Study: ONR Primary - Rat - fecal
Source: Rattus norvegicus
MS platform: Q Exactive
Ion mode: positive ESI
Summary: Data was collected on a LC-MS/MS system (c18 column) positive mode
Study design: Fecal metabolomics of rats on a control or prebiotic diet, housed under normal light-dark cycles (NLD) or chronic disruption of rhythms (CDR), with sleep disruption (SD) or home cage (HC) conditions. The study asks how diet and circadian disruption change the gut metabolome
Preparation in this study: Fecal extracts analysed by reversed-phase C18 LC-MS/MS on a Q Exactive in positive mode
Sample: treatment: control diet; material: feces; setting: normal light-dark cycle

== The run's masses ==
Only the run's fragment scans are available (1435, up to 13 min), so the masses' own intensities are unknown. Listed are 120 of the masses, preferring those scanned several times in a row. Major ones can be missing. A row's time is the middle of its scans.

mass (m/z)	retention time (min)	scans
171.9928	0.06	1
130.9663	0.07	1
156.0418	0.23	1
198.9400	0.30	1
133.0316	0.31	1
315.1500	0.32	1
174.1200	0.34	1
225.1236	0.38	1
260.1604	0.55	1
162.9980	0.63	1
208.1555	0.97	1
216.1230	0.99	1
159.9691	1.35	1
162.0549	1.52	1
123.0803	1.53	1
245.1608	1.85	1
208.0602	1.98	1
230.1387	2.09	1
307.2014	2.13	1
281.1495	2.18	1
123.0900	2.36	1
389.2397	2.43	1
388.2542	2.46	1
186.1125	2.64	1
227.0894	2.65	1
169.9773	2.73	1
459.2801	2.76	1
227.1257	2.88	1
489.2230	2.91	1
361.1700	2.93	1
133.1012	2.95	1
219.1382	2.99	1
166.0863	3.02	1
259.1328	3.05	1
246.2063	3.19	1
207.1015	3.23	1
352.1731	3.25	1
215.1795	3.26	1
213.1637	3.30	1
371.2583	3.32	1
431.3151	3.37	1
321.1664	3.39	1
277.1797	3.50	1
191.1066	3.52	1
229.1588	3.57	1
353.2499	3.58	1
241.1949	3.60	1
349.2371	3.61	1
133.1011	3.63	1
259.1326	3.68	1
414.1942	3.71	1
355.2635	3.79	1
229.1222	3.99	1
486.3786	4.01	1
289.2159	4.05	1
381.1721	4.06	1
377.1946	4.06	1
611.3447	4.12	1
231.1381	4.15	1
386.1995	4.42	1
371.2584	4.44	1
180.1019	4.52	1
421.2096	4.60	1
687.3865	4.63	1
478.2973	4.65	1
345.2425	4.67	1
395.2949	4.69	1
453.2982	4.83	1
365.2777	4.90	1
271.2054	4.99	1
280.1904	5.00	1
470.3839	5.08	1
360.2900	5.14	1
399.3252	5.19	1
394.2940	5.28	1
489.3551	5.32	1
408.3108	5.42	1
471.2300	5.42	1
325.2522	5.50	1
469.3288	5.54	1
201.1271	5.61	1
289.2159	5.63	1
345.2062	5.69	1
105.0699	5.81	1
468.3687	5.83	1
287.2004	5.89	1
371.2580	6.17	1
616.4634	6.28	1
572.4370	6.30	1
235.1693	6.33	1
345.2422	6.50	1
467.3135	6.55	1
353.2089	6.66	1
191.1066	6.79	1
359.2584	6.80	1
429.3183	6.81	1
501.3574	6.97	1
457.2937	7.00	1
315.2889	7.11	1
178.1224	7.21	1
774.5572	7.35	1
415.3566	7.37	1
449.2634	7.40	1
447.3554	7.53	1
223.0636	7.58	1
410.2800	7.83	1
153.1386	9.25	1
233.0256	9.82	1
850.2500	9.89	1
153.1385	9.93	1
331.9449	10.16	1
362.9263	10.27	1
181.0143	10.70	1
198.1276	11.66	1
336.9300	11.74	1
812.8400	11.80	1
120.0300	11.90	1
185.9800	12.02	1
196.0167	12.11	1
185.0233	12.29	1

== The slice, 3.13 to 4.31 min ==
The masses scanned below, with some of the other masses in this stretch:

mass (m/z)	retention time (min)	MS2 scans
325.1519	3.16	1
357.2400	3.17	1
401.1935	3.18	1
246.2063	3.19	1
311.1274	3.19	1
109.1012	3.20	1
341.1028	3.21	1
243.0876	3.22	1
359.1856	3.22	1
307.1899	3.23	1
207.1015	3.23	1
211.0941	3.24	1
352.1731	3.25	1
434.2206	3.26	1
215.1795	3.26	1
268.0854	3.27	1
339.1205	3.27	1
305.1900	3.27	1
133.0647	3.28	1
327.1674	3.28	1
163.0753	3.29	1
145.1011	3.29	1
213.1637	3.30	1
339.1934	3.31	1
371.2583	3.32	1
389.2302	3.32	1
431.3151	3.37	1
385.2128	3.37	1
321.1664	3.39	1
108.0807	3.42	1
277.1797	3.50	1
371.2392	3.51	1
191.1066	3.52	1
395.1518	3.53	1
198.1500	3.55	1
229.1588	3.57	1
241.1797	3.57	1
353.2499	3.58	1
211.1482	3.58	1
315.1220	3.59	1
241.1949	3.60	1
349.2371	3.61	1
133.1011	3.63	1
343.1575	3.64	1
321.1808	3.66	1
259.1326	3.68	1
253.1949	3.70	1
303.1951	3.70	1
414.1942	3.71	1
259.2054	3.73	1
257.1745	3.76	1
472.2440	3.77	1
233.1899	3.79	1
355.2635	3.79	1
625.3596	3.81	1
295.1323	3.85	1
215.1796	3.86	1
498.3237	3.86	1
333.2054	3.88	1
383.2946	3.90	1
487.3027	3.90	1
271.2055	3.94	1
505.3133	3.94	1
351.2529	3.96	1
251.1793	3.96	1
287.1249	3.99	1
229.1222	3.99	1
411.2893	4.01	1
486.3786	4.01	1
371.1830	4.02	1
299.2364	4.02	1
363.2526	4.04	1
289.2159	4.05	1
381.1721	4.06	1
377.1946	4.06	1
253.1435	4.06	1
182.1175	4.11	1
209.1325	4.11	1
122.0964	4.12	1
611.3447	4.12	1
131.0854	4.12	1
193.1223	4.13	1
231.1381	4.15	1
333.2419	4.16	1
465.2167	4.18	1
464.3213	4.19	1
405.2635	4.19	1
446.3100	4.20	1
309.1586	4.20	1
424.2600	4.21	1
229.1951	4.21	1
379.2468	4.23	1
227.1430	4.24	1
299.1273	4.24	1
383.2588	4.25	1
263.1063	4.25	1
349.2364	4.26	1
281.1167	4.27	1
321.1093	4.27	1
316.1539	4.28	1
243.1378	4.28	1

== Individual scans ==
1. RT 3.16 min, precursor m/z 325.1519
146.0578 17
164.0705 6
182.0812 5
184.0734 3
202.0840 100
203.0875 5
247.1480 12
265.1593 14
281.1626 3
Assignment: Tentative composition C17H22N2NaO3+.

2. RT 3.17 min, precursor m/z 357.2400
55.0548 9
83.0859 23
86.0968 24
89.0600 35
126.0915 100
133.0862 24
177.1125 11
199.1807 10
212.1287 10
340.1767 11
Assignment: By mass alone: 133.0862 C6H13O3+, 126.0915 C7H12NO+, 89.0600 C4H9O2+, 86.0968 C5H12N+, 83.0859 C6H11+. Possible markers: 133.0862 (polyethylene glycol unit), 89.0600 (polyethylene glycol unit), 86.0968 (leucine or isoleucine immonium). Candidate ion formulas, none certain: C18H33N2O5+ 0.10.

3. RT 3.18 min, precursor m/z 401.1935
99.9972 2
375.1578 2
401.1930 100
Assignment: Tentative composition C21H30NaO6+. This scan alone may not settle the call.

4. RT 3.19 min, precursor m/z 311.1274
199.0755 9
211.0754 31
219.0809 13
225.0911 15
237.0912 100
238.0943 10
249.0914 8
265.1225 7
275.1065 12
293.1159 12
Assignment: Neutral losses: 2 H2O to 275.1065. Ion C19H19O4+, likely [M+H]+ of C19H18O4; structure open.
Possible structures for C19H18O4 [M+H]+ (probability): O=C1CCc2ccc(O)c(c2)-c2cc(ccc2O)CCC2OC12: 18% | O=C1C=CCCc2ccc(O)c(c2)-c2cc(ccc2O)CC1O: 7% | O=C1Cc2ccc(O)c(c2)-c2cc(ccc2O)CCCC2OC12: 5% | O=C1C=CC(O)Cc2ccc(O)c(c2)-c2cc(ccc2O)CC1: 3% | not listed: 67%

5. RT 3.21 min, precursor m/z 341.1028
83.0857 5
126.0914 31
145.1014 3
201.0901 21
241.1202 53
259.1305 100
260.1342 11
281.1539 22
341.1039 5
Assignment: By mass alone: 126.0914 C7H12NO+, 83.0857 C6H11+.

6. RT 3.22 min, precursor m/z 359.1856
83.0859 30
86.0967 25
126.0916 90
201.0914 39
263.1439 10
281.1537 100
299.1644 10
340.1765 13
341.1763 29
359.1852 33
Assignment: Neutral losses: H2O to 341.1763. By mass alone: 126.0916 C7H12NO+, 86.0967 C5H12N+, 83.0859 C6H11+. Possible markers: 86.0967 (leucine or isoleucine immonium).

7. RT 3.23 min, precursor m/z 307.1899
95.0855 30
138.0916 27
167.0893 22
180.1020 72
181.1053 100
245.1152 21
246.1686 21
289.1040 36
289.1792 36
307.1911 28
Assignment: Neutral losses: H2O to 289.1792. Tentative composition C18H27O4+. Another ion of the same compound would help confirm this. Some main peaks are unassigned, so the spectrum may be mixed.

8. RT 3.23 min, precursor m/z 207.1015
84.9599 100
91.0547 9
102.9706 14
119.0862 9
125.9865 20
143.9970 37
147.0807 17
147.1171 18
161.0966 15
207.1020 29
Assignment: Reads as calcium adduct ion (CaC6H19N2O3+).

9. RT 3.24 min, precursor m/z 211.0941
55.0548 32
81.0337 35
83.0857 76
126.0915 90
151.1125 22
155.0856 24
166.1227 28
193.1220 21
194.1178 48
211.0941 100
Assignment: Tentative composition C9H16NaO4+.

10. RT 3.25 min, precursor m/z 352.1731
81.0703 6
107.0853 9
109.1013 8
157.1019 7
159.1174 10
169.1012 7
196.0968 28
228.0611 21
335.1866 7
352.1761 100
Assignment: By mass alone: 169.1012 C13H13+, 159.1174 C12H15+, 157.1019 C12H13+, 109.1013 C8H13+, 107.0853 C8H11+.

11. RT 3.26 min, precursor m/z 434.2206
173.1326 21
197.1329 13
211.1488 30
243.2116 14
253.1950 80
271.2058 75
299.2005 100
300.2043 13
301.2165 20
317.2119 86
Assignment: By mass alone: 173.1326 C13H17+.

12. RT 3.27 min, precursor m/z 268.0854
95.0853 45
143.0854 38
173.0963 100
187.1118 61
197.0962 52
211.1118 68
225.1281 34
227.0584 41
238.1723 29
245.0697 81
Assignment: Reads as calcium adduct ion (CaC11H18NO4+).

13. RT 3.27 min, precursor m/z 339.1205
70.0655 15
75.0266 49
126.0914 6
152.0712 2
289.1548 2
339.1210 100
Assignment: By mass alone: 126.0914 C7H12NO+, 70.0655 C4H8N+. Possible markers: 70.0655 (proline immonium). Candidate ion formulas, none certain: C12H23N2O7S+ 0.08.

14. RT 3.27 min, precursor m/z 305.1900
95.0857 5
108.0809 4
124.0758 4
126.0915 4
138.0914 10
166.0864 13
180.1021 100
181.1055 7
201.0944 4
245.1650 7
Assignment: By mass alone: 95.0857 C7H11+.

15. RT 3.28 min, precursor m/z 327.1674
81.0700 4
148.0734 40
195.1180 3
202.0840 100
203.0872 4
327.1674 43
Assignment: Tentative composition C17H24N2NaO3+.

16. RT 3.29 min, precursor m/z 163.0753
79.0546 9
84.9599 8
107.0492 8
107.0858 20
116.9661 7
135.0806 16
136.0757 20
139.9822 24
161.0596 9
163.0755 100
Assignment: Neutral losses: CO to 135.0806. The ion is C10H11O2+.

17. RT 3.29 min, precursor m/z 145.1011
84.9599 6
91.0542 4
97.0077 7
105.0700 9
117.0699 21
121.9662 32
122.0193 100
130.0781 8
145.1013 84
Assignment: Neutral losses: C2H4 to 117.0699. The ion is C11H13+. This scan alone may not settle the call. Some main peaks are unassigned, so the spectrum may be mixed.

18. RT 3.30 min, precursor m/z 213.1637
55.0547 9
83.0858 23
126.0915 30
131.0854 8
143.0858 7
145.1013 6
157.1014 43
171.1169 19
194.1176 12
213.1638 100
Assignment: Neutral losses: C3H6 to 171.1169, C4H8 to 157.1014, C5H8 to 145.1013. Tentative composition C16H21+.

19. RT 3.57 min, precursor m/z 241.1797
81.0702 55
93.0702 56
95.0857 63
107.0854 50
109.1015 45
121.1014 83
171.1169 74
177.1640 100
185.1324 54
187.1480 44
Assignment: The ion is C14H25O3+.

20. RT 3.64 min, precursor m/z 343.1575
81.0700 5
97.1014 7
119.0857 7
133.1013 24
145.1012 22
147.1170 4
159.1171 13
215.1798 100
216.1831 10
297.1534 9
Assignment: Tentative composition C17H27O5S+. Another ion of the same compound would help confirm this.

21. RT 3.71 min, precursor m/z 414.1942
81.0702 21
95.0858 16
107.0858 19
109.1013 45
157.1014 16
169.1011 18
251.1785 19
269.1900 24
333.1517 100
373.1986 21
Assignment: Ion C20H32NO6S+, likely [M+NH4]+ of C20H28O6S; structure open.

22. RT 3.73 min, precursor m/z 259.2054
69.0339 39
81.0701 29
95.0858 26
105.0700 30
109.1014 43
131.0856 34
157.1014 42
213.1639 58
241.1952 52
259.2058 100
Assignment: The ion is C18H27O+.

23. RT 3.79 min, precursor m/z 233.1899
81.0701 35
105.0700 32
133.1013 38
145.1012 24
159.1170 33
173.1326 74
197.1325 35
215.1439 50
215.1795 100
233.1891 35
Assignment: The ion is C16H25O+.

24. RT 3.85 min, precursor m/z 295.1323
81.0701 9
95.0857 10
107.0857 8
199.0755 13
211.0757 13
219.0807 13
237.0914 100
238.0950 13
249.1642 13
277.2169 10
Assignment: The ion is C19H19O3+.
Possible structures for C19H18O3 [M+H]+ (probability): O=C1C=CCCc2ccc(O)c(c2)-c2cc(ccc2O)CC1: 14% | O=C1C=CCCCc2ccc(O)c(c2)-c2cc(ccc2O)C1: 3% | not listed: 83%

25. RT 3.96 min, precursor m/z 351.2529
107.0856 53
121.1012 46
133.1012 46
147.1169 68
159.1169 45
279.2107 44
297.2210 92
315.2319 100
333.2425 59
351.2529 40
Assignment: Ion C21H35O4+, likely [M+H]+ of C21H34O4; structure open.

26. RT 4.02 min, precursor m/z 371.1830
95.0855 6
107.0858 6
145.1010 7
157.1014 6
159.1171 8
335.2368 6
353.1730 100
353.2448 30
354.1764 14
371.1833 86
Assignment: Ion C20H28NaO5+, likely [M+Na]+ of C20H28O5; structure open.

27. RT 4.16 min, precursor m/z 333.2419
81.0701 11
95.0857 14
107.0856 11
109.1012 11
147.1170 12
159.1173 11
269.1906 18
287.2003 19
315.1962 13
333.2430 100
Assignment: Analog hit: FA 20:5 ethyl ester | [M+H]+ | delta +1.9793 | +O -CH2. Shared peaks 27, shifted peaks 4. That gives C21H32O3 ([M+H]+). The link is tentative.

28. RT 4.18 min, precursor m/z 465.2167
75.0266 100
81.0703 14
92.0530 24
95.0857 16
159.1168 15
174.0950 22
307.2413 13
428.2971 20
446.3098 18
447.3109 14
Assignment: By mass alone: 159.1168 C12H15+, 95.0857 C7H11+, 81.0703 C6H9+.

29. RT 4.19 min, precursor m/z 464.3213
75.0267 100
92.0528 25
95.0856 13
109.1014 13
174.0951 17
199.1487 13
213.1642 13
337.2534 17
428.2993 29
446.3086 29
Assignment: Neutral losses: 2 H2O to 428.2993. [M+H-H2O]+ of C27H47NO4S; best candidate, uncertain: CSCCNC(=O)CCC(C)C1CCC2C3C(O)CC4CC(O)CCC4(C)C3CC(O)C12C.
Possible structures for C27H47NO4S [M+H-H2O]+ (probability): CSCCNC(=O)CCC(C)C1CCC2C3C(O)CC4CC(O)CCC4(C)C3CC(O)C12C: 57% | CSCCNC(=O)CCC(C)C1CCC2C3C(O)C(O)C4CC(O)CCC4(C)C3CCC12C: 9% | not listed: 34%

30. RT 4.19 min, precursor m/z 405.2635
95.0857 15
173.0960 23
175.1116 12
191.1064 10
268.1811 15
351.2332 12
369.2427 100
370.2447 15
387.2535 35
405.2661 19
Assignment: Level 3: related to the [M+H-2H2O]+ ion of 3alpha,6beta,7beta,12alpha-Tetrahydroxy-5beta-cholan-24-oic Acid, CC(CCC(=O)O)C1CCC2C3C(O)C(O)C4CC(O)CCC4(C)C3CC(O)C12C, with +O (+15.9949 Da). 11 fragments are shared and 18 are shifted. Ion formula C24H37O5+. The scaffold is a hypothesis.

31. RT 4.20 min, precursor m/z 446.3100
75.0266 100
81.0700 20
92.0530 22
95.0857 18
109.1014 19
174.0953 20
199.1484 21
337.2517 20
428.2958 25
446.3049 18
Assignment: Appears at about the same time as scan 29, and the two masses fit one molecule, C27H47NO4S, as [M+H-H2O]+ there and [M+H-2H2O]+ here. That would make the ion C27H44NO2S+.
Possible structures (probability): CSCCNC(=O)CCC(C)C1CCC2C3C(O)C(O)C4CC(O)CCC4(C)C3CCC12C as [M+H-2H2O]+: 17% | CSCCNC(=O)CCC(C)C1CCC2C3C(O)CC4CC(=O)CCC4(C)C3CCC12C as [M+H-H2O]+ (in silico): 6% | not listed: 77%

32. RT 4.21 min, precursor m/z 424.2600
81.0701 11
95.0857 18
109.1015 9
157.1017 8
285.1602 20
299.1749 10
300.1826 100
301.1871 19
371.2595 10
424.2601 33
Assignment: By mass alone: 157.1017 C12H13+, 109.1015 C8H13+, 95.0857 C7H11+, 81.0701 C6H9+. Candidate ion formulas, none certain: C25H34N3O3+ 0.15.

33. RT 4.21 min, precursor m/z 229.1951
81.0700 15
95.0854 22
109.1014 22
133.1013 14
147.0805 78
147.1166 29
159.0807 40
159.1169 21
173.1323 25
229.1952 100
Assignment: Neutral losses: C4H8 to 173.1323. Tentative composition C17H25+.

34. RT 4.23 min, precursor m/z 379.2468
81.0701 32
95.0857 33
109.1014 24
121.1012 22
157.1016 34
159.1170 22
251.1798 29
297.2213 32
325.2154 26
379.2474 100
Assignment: Ion C22H35O5+, likely [M+H]+ of C22H34O5; structure open.
Possible structures for C22H34O5 [M+H]+ (probability): CC(C(=O)O)C1CCC2C3C(O)CC4CC(O)CCC4(C)C3CC(=O)C12C: 4% | CC(C(=O)O)C1CCC2C3C(=O)CC4CC(O)CCC4(C)C3C(O)CC12C: 4% | CC(O)C1CCC2C3=C(C(O)CC21C)C1(C)CCC(O)C(C(=O)O)C1CC3: 3% | not listed: 89%

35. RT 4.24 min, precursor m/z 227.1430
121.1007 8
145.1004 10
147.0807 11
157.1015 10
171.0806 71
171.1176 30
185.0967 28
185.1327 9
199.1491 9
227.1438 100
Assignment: The ion is C16H19O+.

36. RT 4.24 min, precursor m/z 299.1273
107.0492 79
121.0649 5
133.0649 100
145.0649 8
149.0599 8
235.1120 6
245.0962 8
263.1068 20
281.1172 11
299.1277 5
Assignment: [M+H]+ of Enterolactone (C18H18O4); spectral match. Oc1cccc(CC2COC(=O)C2Cc2cccc(O)c2)c1

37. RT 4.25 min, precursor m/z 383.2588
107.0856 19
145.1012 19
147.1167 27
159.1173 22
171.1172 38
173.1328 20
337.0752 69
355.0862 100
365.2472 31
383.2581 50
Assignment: Tentative composition C25H35O3+. Another ion of the same compound would help confirm this.

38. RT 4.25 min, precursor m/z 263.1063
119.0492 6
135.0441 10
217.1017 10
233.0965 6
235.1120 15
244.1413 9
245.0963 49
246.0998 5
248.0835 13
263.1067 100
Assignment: Elutes with scan 36, and the two masses fit one molecule, C18H18O4, as [M+H]+ there and [M+H-2H2O]+ here. The ion is then C18H15O2+.

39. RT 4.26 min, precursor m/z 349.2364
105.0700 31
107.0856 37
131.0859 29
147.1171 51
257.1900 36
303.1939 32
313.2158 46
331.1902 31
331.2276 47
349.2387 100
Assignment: Neutral losses: H2O to 331.2276, 2 H2O to 313.2158, C2H6O to 303.1939. Tentatively Alfadolone, CC12CC(=O)C3C(CCC4CC(O)CCC43C)C1CCC2C(=O)CO or a related isomer (C21H32O4, [M+H]+).
Possible structures for C21H32O4 [M+H]+ (probability): Alfadolone, CC12CC(=O)C3C(CCC4CC(O)CCC43C)C1CCC2C(=O)CO: 45% | CC(=O)C1(O)CCC2C3CCC4CC(O)CCC4(C)C3C(=O)CC21C: 20% | CC(=O)C1CCC2C3CCC4CC(O)C(O)CC4(C)C3C(=O)CC12C: 7% | not listed: 28%

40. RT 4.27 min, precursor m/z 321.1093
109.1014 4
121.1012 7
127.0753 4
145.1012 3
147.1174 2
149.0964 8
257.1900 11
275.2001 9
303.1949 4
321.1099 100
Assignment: Appears at about the same time as scan 36, and together they fit one molecule, C18H18O4, as [M+H]+ there and [M+Na]+ here. That would make the ion C18H18NaO4+.
Possible structures for C18H18O4 [M+Na]+ (probability): metochalcone, COc1ccc(C=CC(=O)c2ccc(OC)cc2OC)cc1: 21% | 5,7-dimethoxy-8-methyl-2-phenyl-2,3-dihydrochromen-4-one, COc1cc(OC)c2c(c1C)OC(c1ccccc1)CC2=O: 3% | not listed: 76%

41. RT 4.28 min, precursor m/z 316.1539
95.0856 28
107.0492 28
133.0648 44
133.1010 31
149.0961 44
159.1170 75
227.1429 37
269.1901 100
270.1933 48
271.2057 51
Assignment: Appears at about the same time as scan 36, and together they fit one molecule, C18H18O4, as [M+H]+ there and [M+NH4]+ here. The ion is then C18H22NO4+.

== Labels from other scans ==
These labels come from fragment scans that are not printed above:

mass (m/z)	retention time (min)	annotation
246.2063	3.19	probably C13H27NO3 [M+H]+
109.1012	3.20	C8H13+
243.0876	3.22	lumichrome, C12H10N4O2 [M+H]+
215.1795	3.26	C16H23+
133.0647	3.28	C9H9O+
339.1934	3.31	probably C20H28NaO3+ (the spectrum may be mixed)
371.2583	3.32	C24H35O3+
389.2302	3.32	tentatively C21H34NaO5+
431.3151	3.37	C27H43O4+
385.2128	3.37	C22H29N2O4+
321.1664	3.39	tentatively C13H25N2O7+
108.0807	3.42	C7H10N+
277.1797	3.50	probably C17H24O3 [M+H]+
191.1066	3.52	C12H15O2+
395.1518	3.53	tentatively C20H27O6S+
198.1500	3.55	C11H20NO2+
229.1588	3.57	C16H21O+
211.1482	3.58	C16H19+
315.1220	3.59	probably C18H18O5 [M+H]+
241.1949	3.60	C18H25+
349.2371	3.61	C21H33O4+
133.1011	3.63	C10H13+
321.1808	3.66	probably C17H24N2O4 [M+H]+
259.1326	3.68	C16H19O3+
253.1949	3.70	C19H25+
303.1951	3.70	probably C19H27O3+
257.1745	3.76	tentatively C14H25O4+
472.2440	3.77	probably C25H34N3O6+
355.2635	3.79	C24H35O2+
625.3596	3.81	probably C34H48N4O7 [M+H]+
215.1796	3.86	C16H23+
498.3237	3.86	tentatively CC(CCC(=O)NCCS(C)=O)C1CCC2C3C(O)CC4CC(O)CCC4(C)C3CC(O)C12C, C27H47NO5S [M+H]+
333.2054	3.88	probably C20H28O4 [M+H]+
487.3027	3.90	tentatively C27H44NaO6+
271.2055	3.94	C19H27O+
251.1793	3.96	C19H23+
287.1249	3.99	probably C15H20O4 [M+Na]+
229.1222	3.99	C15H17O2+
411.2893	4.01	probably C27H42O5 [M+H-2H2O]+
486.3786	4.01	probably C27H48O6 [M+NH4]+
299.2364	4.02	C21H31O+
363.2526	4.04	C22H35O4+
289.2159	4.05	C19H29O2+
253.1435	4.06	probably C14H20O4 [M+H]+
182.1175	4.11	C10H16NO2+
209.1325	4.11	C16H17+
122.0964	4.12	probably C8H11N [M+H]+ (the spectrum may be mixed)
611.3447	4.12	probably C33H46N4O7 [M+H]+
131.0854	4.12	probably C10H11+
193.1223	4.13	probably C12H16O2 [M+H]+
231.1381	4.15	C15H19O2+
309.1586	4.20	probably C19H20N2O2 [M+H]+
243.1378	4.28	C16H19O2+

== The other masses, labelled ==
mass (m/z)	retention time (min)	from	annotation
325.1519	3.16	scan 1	tentatively C17H22N2NaO3+
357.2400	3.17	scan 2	not assigned
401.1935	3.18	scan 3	tentatively C21H30NaO6+
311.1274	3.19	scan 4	probably C19H18O4 [M+H]+
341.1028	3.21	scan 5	not assigned
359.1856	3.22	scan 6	not assigned
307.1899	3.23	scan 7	tentatively C18H27O4+ (the spectrum may be mixed)
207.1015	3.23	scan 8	probably a calcium adduct ion
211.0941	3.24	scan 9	tentatively C9H16NaO4+
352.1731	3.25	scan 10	not assigned
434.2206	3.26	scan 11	not assigned
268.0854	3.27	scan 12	probably a calcium adduct ion
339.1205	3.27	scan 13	not assigned
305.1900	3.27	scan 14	not assigned
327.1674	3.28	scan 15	tentatively C17H24N2NaO3+
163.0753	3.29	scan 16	probably C10H11O2+
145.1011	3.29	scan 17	probably C11H13+ (the spectrum may be mixed)
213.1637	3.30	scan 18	tentatively C16H21+
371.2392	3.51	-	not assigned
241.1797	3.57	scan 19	C14H25O3+
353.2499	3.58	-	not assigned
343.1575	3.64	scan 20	tentatively C17H27O5S+
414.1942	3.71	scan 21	probably C20H28O6S [M+NH4]+
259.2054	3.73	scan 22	C18H27O+
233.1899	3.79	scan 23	C16H25O+
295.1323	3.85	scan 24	C19H19O3+
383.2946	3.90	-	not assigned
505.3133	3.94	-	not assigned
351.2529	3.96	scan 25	probably C21H34O4 [M+H]+
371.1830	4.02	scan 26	probably C20H28O5 [M+Na]+
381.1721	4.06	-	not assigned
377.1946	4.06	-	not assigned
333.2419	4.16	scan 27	probably C21H32O3 [M+H]+
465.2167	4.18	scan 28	not assigned
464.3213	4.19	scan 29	tentatively CSCCNC(=O)CCC(C)C1CCC2C3C(O)CC4CC(O)CCC4(C)C3CC(O)C12C, C27H47NO4S [M+H-H2O]+
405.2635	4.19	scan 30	C24H37O5+
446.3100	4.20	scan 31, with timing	probably [M+H-2H2O]+ of the molecule that gives 464.3213 (C27H47NO4S)
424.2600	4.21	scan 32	not assigned
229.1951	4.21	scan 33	tentatively C17H25+
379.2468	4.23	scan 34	probably C22H34O5 [M+H]+
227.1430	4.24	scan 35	C16H19O+
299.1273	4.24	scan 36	putatively Enterolactone, C18H18O4 [M+H]+
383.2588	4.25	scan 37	tentatively C25H35O3+
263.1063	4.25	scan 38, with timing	probably [M+H-2H2O]+ of the molecule that gives 299.1273 (putatively Enterolactone)
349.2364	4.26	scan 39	tentatively Alfadolone or an isomer, C21H32O4 [M+H]+
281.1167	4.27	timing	probably [M+H-H2O]+ of the molecule that gives 299.1273 (putatively Enterolactone)
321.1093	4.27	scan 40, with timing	probably [M+Na]+ of the molecule that gives 299.1273 (putatively Enterolactone)
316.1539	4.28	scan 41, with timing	probably [M+NH4]+ of the molecule that gives 299.1273 (putatively Enterolactone)

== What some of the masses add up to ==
- At 4.19 min, 2 masses probably come from one molecule, tentatively CSCCNC(=O)CCC(C)C1CCC2C3C(O)CC4CC(O)CCC4(C)C3CC(O)C12C (C27H47NO4S): 464.3213 [M+H-H2O]+ and 446.3100 [M+H-2H2O]+.
- At 4.24 min, 5 masses probably come from one molecule, putatively Enterolactone (C18H18O4): 299.1273 [M+H]+, 321.1093 [M+Na]+, 316.1539 [M+NH4]+, 281.1167 [M+H-H2O]+ and 263.1063 [M+H-2H2O]+.